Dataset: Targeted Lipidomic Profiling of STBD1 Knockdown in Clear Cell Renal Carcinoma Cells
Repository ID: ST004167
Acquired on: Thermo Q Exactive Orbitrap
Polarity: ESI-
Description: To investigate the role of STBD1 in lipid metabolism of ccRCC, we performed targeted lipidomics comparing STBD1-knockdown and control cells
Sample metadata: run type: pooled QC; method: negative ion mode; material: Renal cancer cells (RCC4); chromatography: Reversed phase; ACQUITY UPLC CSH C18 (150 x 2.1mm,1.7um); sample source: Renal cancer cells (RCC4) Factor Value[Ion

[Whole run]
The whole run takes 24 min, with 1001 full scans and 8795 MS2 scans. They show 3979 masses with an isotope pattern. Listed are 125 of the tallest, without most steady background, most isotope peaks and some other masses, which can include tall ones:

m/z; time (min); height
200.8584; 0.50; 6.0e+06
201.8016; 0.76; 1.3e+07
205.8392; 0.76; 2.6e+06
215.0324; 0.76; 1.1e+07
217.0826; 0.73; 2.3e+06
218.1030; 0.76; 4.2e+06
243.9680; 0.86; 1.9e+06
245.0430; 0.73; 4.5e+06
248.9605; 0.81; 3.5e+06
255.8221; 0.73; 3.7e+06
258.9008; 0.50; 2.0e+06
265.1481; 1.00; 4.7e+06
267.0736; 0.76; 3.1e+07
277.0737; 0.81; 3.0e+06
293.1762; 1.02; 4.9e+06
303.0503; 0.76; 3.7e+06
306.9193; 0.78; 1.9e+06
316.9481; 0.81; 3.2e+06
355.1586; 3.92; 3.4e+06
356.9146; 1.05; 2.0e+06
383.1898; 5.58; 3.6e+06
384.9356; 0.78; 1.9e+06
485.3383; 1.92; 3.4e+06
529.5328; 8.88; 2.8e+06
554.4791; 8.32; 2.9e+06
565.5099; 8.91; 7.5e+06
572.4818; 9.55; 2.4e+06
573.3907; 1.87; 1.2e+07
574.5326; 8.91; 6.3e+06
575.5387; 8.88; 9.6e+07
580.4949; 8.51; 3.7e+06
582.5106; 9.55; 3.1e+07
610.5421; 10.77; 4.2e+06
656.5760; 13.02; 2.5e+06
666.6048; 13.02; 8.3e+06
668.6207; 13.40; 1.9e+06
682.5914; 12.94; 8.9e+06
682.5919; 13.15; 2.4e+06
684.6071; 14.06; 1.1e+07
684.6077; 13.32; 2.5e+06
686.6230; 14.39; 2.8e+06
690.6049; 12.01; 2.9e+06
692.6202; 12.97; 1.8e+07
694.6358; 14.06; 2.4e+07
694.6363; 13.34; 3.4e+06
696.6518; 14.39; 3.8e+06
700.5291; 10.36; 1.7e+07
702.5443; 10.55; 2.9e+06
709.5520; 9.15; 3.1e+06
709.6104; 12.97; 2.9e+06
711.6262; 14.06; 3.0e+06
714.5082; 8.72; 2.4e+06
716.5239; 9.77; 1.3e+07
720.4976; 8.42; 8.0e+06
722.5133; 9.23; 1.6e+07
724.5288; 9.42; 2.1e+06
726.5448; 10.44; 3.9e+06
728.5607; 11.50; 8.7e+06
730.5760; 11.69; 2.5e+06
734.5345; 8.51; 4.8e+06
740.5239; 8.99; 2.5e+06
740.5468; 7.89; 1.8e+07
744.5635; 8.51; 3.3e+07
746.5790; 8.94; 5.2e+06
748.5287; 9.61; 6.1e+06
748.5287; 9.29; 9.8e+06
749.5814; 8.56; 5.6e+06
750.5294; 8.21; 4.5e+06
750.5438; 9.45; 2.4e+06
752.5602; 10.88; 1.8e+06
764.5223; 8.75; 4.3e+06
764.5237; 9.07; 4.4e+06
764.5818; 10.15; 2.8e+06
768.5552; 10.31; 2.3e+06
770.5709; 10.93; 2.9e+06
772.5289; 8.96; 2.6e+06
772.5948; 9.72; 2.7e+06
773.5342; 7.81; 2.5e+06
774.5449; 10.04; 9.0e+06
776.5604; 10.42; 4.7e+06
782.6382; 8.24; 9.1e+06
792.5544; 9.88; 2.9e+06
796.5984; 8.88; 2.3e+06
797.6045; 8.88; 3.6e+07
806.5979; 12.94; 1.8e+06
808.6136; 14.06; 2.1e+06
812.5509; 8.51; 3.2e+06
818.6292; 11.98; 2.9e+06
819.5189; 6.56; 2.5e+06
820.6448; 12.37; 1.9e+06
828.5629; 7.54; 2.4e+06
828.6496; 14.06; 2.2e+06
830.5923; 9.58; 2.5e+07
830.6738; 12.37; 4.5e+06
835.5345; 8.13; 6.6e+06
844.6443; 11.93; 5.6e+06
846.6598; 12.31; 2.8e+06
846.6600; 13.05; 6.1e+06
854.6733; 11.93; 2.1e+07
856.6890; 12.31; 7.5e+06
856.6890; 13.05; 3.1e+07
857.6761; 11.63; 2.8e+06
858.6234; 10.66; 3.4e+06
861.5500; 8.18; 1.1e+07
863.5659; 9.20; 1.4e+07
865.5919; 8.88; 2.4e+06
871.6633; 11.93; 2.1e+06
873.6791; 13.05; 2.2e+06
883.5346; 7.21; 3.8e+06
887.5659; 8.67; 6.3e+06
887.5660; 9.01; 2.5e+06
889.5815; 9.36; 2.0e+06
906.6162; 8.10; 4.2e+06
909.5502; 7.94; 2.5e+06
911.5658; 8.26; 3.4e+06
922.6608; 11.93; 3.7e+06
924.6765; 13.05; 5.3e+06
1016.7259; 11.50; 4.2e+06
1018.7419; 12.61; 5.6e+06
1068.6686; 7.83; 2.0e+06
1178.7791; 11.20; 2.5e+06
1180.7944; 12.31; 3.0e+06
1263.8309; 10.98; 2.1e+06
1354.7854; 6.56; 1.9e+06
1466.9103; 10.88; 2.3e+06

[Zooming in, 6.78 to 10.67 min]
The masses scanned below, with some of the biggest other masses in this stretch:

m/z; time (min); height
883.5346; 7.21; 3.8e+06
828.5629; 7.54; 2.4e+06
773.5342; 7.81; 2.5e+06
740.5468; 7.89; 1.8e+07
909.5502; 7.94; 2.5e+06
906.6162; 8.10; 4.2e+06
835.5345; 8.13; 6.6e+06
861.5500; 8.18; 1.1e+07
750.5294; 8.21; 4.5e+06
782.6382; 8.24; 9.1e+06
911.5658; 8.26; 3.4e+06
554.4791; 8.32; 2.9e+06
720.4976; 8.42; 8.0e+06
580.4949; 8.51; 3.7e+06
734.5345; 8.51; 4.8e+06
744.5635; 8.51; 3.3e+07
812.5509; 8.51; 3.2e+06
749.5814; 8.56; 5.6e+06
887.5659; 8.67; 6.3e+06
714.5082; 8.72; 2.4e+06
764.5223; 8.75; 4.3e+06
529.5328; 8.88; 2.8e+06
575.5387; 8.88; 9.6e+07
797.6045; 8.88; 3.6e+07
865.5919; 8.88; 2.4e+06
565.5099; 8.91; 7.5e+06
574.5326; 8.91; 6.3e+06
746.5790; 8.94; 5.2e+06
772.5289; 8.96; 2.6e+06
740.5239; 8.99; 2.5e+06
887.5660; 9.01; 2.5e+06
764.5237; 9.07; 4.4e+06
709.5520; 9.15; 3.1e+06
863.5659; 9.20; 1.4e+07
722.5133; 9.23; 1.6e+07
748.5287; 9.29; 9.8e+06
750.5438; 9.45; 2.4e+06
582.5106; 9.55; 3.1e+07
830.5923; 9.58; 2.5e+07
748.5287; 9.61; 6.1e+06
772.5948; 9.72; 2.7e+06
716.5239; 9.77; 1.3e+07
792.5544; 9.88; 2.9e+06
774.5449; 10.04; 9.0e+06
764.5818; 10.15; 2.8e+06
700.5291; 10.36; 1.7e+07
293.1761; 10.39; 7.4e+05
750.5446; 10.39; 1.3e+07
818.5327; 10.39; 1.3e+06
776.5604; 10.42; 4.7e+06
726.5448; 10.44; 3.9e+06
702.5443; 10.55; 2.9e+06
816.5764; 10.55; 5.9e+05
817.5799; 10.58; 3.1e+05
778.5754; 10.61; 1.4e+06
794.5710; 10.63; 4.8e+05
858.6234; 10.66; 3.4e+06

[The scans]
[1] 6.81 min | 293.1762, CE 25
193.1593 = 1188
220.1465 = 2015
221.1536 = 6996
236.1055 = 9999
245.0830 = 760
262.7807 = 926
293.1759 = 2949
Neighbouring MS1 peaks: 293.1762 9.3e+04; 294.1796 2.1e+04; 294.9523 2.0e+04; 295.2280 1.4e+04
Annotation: Likely formula C17H26O4 ([M-H]-, ion C17H25O4-). Estimated probability 0.97.
Structure candidates for C17H26O4 [M-H]-, most likely first: CC(C)(C)C1=CC(O)(CCC(=O)O)C=C(C(C)(C)C)C1=O 36% | CCOC(=O)C1=CC(O)(C(C)(C)C)C(=O)C(C(C)(C)C)=C1 4% | (3,5-ditert-butyl-4-hydroxyphenyl) 3-hydroxypropanoate, CC(C)(C)c1cc(OC(=O)CCO)cc(C(C)(C)C)c1O 4% | none of these 56%
Assigned peaks: 293.1759: C17H25O4- precursor | 236.1055: C13H16O4-• | 220.1465: C14H20O2-• | 193.1593: C13H21O- loss of C4H4O3

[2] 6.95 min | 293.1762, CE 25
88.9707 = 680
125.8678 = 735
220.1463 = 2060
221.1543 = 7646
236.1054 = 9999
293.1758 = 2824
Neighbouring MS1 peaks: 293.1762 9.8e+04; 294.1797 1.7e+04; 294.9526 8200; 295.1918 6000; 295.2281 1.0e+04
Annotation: Composition C17H25O4-; not identified further. Estimated probability 1.00.
Assigned peaks: 293.1758: C17H25O4- precursor | 236.1054: C13H16O4-• | 221.1543: C14H21O2- loss of C3H4O2 | 220.1463: C14H20O2-•

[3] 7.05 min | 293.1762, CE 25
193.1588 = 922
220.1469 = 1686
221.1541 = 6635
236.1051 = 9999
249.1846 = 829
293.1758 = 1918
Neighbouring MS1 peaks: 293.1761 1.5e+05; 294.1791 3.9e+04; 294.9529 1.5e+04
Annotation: Likely formula C17H26O4 ([M-H]-, ion C17H25O4-). Estimated probability 0.98.
Structure candidates for C17H26O4 [M-H]-, most likely first: CC(C)(C)C1=CC(O)(CCC(=O)O)C=C(C(C)(C)C)C1=O 37% | CCOC(=O)C1=CC(O)(C(C)(C)C)C(=O)C(C(C)(C)C)=C1 4% | (3,5-ditert-butyl-4-hydroxyphenyl) 3-hydroxypropanoate, CC(C)(C)c1cc(OC(=O)CCO)cc(C(C)(C)C)c1O 4% | none of these 55%
Assigned peaks: 293.1758: C17H25O4- precursor | 236.1051: C13H16O4-• | 221.1541: C14H21O2- loss of C3H4O2 | 220.1469: C14H20O2-• | 193.1588: C13H21O- loss of C4H4O3

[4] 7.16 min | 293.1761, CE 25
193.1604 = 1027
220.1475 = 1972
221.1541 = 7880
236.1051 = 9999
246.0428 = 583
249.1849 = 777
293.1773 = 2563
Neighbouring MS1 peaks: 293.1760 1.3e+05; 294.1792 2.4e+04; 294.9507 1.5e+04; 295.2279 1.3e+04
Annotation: Likely formula C17H26O4 ([M-H]-, ion C17H25O4-). Estimated probability 0.98.
Structure candidates for C17H26O4 [M-H]-, most likely first: CC(C)(C)C1=CC(O)(CCC(=O)O)C=C(C(C)(C)C)C1=O 36% | CCOC(=O)C1=CC(O)(C(C)(C)C)C(=O)C(C(C)(C)C)=C1 4% | (3,5-ditert-butyl-4-hydroxyphenyl) 3-hydroxypropanoate, CC(C)(C)c1cc(OC(=O)CCO)cc(C(C)(C)C)c1O 4% | none of these 56%
Assigned peaks: 293.1773: C17H25O4- precursor | 236.1051: C13H16O4-• | 221.1541: C14H21O2- loss of C3H4O2 | 220.1475: C14H20O2-• | 193.1604: C13H21O- loss of C4H4O3

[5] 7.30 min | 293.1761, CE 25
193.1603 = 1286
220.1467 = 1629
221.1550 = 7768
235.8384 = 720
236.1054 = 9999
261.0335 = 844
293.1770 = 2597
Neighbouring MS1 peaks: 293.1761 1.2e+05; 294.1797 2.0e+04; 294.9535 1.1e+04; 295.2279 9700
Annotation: Composition C17H25O4-; not identified further. Estimated probability 1.00.
Assigned peaks: 293.1770: C17H25O4- precursor | 236.1054: C13H16O4-• | 221.1550: C14H21O2- loss of C3H4O2 | 220.1467: C14H20O2-• | 193.1603: C13H21O- loss of C4H4O3

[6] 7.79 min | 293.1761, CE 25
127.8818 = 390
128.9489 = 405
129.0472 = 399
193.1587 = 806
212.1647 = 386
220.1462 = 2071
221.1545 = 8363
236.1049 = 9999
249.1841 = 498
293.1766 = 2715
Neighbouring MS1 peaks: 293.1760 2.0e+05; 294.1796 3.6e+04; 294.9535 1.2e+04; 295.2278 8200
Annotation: Composition C17H25O4-; not identified further. Estimated probability 1.00.
Assigned peaks: 293.1766: C17H25O4- precursor | 236.1049: C13H16O4-• | 221.1545: C14H21O2- loss of C3H4O2 | 220.1462: C14H20O2-•

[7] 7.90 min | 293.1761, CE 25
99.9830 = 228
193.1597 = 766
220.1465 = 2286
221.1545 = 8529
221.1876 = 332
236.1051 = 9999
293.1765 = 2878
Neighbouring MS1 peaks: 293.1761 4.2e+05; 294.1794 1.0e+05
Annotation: Composition C17H25O4-; not identified further. Estimated probability 1.00.
Assigned peaks: 293.1765: C17H25O4- precursor | 236.1051: C13H16O4-• | 221.1545: C14H21O2- loss of C3H4O2 | 220.1465: C14H20O2-• | 193.1597: C13H21O- loss of C4H4O3

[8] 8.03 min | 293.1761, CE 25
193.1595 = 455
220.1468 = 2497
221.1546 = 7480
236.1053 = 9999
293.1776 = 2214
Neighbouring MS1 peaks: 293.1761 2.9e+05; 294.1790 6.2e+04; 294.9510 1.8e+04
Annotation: Likely formula C17H26O4 ([M-H]-, ion C17H25O4-). Estimated probability 0.99.
Structure candidates for C17H26O4 [M-H]-, most likely first: CC(C)(C)C1=CC(O)(CCC(=O)O)C=C(C(C)(C)C)C1=O 37% | CCOC(=O)C1=CC(O)(C(C)(C)C)C(=O)C(C(C)(C)C)=C1 4% | (3,5-ditert-butyl-4-hydroxyphenyl) 3-hydroxypropanoate, CC(C)(C)c1cc(OC(=O)CCO)cc(C(C)(C)C)c1O 4% | none of these 55%
Assigned peaks: 293.1776: C17H25O4- precursor | 236.1053: C13H16O4-• | 221.1546: C14H21O2- loss of C3H4O2 | 220.1468: C14H20O2-• | 193.1595: C13H21O- loss of C4H4O3

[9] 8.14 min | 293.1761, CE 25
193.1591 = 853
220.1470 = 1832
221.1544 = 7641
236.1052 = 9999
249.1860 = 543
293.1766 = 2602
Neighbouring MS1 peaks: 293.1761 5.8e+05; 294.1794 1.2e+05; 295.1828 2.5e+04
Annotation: Composition C17H25O4-; not identified further. Estimated probability 1.00.
Assigned peaks: 293.1766: C17H25O4- precursor | 249.1860: C16H25O2- loss of CO2 | 236.1052: C13H16O4-• | 221.1544: C14H21O2- loss of C3H4O2 | 220.1470: C14H20O2-• | 193.1591: C13H21O- loss of C4H4O3

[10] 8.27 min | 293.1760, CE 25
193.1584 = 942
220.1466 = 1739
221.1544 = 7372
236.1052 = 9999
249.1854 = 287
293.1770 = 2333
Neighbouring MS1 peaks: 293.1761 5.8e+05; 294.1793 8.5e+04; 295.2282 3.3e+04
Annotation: Composition C17H25O4-; not identified further. Estimated probability 1.00.
Assigned peaks: 293.1770: C17H25O4- precursor | 236.1052: C13H16O4-• | 221.1544: C14H21O2- loss of C3H4O2 | 220.1466: C14H20O2-•

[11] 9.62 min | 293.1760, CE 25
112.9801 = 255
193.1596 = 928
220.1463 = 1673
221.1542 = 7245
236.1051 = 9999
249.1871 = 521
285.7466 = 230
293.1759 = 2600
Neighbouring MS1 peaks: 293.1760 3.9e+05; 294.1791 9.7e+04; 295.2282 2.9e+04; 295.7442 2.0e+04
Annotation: Likely formula C17H26O4 ([M-H]-, ion C17H25O4-). Estimated probability 0.98.
Structure candidates for C17H26O4 [M-H]-, most likely first: CC(C)(C)C1=CC(O)(CCC(=O)O)C=C(C(C)(C)C)C1=O 36% | CCOC(=O)C1=CC(O)(C(C)(C)C)C(=O)C(C(C)(C)C)=C1 4% | (3,5-ditert-butyl-4-hydroxyphenyl) 3-hydroxypropanoate, CC(C)(C)c1cc(OC(=O)CCO)cc(C(C)(C)C)c1O 4% | none of these 56%
Assigned peaks: 293.1759: C17H25O4- precursor | 236.1051: C13H16O4-• | 221.1542: C14H21O2- loss of C3H4O2 | 220.1463: C14H20O2-• | 193.1596: C13H21O- loss of C4H4O3

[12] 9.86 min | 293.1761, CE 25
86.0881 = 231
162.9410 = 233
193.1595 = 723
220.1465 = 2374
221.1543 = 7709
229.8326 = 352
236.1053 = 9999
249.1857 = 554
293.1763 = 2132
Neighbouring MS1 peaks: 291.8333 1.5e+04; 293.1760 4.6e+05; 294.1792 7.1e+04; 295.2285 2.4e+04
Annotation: Composition C17H25O4-; not identified further. Estimated probability 1.00.
Assigned peaks: 293.1763: C17H25O4- precursor | 249.1857: C16H25O2- loss of CO2 | 236.1053: C13H16O4-• | 221.1543: C14H21O2- loss of C3H4O2 | 220.1465: C14H20O2-• | 193.1595: C13H21O- loss of C4H4O3

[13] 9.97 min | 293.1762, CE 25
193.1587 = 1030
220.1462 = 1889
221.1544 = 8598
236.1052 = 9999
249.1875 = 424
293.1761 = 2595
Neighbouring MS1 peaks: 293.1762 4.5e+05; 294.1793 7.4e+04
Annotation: Composition C17H25O4-; not identified further. Estimated probability 1.00.
Assigned peaks: 293.1761: C17H25O4- precursor | 236.1052: C13H16O4-• | 221.1544: C14H21O2- loss of C3H4O2 | 220.1462: C14H20O2-•

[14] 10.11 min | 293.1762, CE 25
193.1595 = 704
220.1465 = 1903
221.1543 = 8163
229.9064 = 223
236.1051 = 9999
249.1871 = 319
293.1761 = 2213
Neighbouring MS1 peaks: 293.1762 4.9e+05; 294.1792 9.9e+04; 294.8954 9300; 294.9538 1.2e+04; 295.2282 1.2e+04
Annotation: Composition C17H25O4-; not identified further. Estimated probability 1.00.
Assigned peaks: 293.1761: C17H25O4- precursor | 236.1051: C13H16O4-• | 221.1543: C14H21O2- loss of C3H4O2 | 220.1465: C14H20O2-• | 193.1595: C13H21O- loss of C4H4O3

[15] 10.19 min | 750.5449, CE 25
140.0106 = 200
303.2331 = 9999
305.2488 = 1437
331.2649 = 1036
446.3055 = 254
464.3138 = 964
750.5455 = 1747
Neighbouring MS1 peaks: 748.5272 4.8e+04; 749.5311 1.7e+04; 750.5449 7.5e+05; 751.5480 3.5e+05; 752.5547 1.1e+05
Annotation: Likely formula C43H78NO7P ([M-H]-, ion C43H77NO7P-). Estimated probability 0.97. Class: Glycerophospholipids.
Assigned peaks: 750.5455: C43H77NO7P- precursor | 464.3138: C23H47NO6P- | 331.2649: C22H35O2- | 305.2488: C20H33O2- | 303.2331: C20H31O2-

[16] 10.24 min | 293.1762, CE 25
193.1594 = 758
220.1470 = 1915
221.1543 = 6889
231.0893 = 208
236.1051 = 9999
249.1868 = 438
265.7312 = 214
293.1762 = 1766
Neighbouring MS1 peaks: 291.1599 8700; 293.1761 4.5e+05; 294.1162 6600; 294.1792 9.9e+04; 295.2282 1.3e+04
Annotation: Composition C17H25O4-; not identified further. Estimated probability 1.00.
Assigned peaks: 293.1762: C17H25O4- precursor | 249.1868: C16H25O2- loss of CO2 | 236.1051: C13H16O4-• | 221.1543: C14H21O2- loss of C3H4O2 | 220.1470: C14H20O2-• | 193.1594: C13H21O- loss of C4H4O3

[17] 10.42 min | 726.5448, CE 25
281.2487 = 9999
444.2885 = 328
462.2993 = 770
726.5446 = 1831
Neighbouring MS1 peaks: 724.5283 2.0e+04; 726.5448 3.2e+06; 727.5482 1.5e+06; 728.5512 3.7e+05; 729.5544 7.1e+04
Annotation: [M-H]- of PE O-36:3, C41H78NO7P. Estimated probability 0.98.
Assigned peaks: 726.5446: C41H77NO7P- precursor | 462.2993: C23H45NO6P- | 281.2487: C18H33O2-

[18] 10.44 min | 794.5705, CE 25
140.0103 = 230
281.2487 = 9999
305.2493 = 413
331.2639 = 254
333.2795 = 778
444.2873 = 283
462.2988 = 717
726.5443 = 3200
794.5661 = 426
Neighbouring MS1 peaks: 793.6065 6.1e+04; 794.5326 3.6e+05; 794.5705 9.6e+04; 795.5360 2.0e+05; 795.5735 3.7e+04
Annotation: Likely formula C45H82NO8P ([M-H]-, ion C45H81NO8P-). Estimated probability 0.97. Class: Glycerophospholipids.
Assigned peaks: 794.5661: C45H81NO8P- precursor | 726.5443: C41H77NO7P- loss of C4H4O | 462.2988: C23H45NO6P- | 333.2795: C22H37O2- | 305.2493: C20H33O2- | 281.2487: C18H33O2-

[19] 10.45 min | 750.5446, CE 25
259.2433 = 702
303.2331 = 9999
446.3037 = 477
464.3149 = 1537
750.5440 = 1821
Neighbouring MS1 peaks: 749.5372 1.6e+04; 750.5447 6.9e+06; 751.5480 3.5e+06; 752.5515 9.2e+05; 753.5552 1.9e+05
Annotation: Composition C43H77NO7P-; not identified further. Estimated probability 1.00. Class: Glycerophospholipids.
Assigned peaks: 750.5440: C43H77NO7P- precursor | 464.3149: C23H47NO6P- | 446.3037: C23H45NO5P- | 303.2331: C20H31O2- | 259.2433: C19H31-

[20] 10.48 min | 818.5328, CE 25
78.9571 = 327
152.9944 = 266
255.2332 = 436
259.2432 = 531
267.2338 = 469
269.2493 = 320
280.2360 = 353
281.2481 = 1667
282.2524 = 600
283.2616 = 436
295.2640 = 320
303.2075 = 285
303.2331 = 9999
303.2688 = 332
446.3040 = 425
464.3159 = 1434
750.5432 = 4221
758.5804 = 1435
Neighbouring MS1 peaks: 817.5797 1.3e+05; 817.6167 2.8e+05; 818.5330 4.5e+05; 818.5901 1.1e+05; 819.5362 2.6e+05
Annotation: This mass peaks at the same time as that of scan 15, and the two masses fit one molecule, C43H78NO7P, as [M-H]- there and [M-H+HCOONa]- here. [M-H+HCOONa]- of PE O-38:5, C43H78NO7P. This ion alone may not settle the call. Estimated probability 0.91.
Assigned peaks: 303.2331: C20H31O2- | 281.2481: C18H33O2- | 267.2338: C17H31O2- | 259.2432: C19H31- | 255.2332: C16H31O2-

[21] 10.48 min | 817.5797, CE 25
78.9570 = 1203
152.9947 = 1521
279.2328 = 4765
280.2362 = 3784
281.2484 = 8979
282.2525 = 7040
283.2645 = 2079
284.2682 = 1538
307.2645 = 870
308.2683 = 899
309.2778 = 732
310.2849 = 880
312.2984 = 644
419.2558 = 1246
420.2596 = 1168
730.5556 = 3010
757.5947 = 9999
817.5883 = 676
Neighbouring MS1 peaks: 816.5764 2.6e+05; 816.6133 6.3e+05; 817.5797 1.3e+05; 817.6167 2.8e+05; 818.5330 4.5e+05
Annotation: Composition C44H83NO10P-; not identified further. What was isolated is the M+1 isotope of that ion. The spectrum may be mixed.

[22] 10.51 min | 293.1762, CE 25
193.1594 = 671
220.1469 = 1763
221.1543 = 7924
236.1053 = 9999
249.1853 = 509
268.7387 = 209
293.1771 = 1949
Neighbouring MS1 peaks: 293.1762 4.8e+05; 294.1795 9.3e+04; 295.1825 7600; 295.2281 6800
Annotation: Composition C17H25O4-; not identified further. Estimated probability 1.00.
Assigned peaks: 293.1771: C17H25O4- precursor | 249.1853: C16H25O2- loss of CO2 | 236.1053: C13H16O4-• | 221.1543: C14H21O2- loss of C3H4O2 | 220.1469: C14H20O2-• | 193.1594: C13H21O- loss of C4H4O3

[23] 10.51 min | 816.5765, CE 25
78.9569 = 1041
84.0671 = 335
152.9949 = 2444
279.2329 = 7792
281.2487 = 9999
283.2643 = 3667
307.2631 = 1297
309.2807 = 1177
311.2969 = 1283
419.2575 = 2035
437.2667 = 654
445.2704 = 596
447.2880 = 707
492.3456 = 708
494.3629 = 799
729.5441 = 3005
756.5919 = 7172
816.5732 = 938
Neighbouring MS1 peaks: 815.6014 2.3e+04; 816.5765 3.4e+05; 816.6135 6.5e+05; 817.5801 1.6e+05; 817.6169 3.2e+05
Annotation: Likely formula C44H84NO10P ([M-H]-, ion C44H83NO10P-). Estimated probability 0.98. Class: Glycerophospholipids.
Assigned peaks: 816.5732: C44H83NO10P- precursor | 729.5441: C41H78O8P- loss of C3H5NO2 | 494.3629: C25H53NO6P- | 492.3456: C25H51NO6P- | 447.2880: C23H44O6P- | 437.2667: C21H42O7P- | 419.2575: C21H40O6P- | 309.2807: C20H37O2- | 283.2643: C18H35O2- | 281.2487: C18H33O2- | 279.2329: C18H31O2- | 152.9949: C3H6O5P-

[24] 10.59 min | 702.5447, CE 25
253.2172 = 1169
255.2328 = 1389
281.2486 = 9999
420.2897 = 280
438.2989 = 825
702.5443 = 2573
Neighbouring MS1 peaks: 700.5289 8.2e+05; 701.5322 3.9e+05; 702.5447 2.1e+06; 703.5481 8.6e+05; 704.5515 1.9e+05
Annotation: Composition C39H77NO7P-; not identified further. Estimated probability 1.00. Class: Glycerophospholipids.
Assigned peaks: 702.5443: C39H77NO7P- precursor | 438.2989: C21H45NO6P- | 281.2486: C18H33O2- | 255.2328: C16H31O2- | 253.2172: C16H29O2-

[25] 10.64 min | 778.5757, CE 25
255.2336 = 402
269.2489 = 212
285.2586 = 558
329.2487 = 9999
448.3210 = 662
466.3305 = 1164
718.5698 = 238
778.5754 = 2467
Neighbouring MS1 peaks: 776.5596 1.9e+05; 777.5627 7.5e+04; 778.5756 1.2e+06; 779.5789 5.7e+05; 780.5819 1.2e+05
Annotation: Likely formula C45H82NO7P ([M-H]-, ion C45H81NO7P-). Estimated probability 0.99. Class: Glycerophospholipids.
Assigned peaks: 778.5754: C45H81NO7P- precursor | 466.3305: C23H49NO6P- | 448.3210: C23H47NO5P- | 329.2487: C22H33O2- | 285.2586: C21H33- | 255.2336: C16H31O2-

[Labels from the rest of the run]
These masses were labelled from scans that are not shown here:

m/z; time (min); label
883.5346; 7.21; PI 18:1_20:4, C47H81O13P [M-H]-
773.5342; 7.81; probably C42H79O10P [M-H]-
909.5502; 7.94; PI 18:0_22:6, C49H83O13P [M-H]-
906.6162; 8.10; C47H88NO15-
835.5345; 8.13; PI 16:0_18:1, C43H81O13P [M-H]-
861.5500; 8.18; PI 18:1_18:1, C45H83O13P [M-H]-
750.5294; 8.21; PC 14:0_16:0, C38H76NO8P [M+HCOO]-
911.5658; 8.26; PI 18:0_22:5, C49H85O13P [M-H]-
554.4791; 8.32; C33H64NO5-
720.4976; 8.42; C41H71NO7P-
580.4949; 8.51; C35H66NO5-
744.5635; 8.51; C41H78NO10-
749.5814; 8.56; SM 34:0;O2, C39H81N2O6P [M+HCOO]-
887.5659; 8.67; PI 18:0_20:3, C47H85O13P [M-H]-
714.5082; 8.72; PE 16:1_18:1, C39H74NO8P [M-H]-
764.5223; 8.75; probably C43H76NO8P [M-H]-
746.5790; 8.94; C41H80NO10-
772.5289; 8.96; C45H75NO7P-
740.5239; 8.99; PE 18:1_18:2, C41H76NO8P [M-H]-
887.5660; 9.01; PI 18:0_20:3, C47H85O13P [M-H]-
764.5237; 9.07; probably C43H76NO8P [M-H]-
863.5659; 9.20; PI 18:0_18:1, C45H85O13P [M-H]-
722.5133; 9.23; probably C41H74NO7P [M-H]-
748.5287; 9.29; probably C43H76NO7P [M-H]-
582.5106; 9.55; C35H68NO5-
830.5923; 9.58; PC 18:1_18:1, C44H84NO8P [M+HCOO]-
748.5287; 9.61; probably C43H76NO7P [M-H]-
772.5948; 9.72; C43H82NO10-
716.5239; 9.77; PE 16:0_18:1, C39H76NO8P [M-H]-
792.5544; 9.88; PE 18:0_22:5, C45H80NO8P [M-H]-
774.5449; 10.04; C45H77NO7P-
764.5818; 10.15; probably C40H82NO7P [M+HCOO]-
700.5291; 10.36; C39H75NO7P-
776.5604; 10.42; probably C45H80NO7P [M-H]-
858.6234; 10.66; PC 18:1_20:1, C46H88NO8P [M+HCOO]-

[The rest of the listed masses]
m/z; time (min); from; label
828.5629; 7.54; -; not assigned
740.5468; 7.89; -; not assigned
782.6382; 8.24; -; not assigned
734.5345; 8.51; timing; probably [M+Cl]- of the molecule that gives 744.5635 (C40H77NO8)
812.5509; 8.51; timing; probably [M+HCOO+HCOONa]- of the molecule that gives 744.5635 (C40H77NO8)
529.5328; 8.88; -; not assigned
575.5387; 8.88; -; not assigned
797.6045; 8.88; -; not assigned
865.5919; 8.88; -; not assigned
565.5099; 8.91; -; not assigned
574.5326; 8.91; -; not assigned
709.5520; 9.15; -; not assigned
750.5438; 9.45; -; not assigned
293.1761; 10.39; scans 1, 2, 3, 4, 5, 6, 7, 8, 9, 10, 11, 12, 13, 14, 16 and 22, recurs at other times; probably C17H26O4 [M-H]- (perhaps background, or a peak's tail)
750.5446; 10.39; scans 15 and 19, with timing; probably [M-H]- of the molecule that gives 818.5327 (likely PE O-38:5)
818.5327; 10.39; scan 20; likely PE O-38:5, C43H78NO7P [M-H+HCOONa]-
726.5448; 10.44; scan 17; PE O-36:3, C41H78NO7P [M-H]-
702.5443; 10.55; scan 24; C39H77NO7P-
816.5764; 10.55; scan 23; probably C44H84NO10P [M-H]-
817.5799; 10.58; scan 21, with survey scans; probably an isotope peak of 816.5764
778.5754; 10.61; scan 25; probably C45H82NO7P [M-H]-
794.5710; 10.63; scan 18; probably C45H82NO8P [M-H]-

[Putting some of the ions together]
- At 8.51 min, 3 masses probably come from one molecule, C40H77NO8: 744.5635 [M+HCOO]-, 734.5345 [M+Cl]- and 812.5509 [M+HCOO+HCOONa]-.
- At 10.39 min, 2 masses probably come from one molecule, likely PE O-38:5 (C43H78NO7P): 818.5327 [M-H+HCOONa]- and 750.5446 [M-H]-.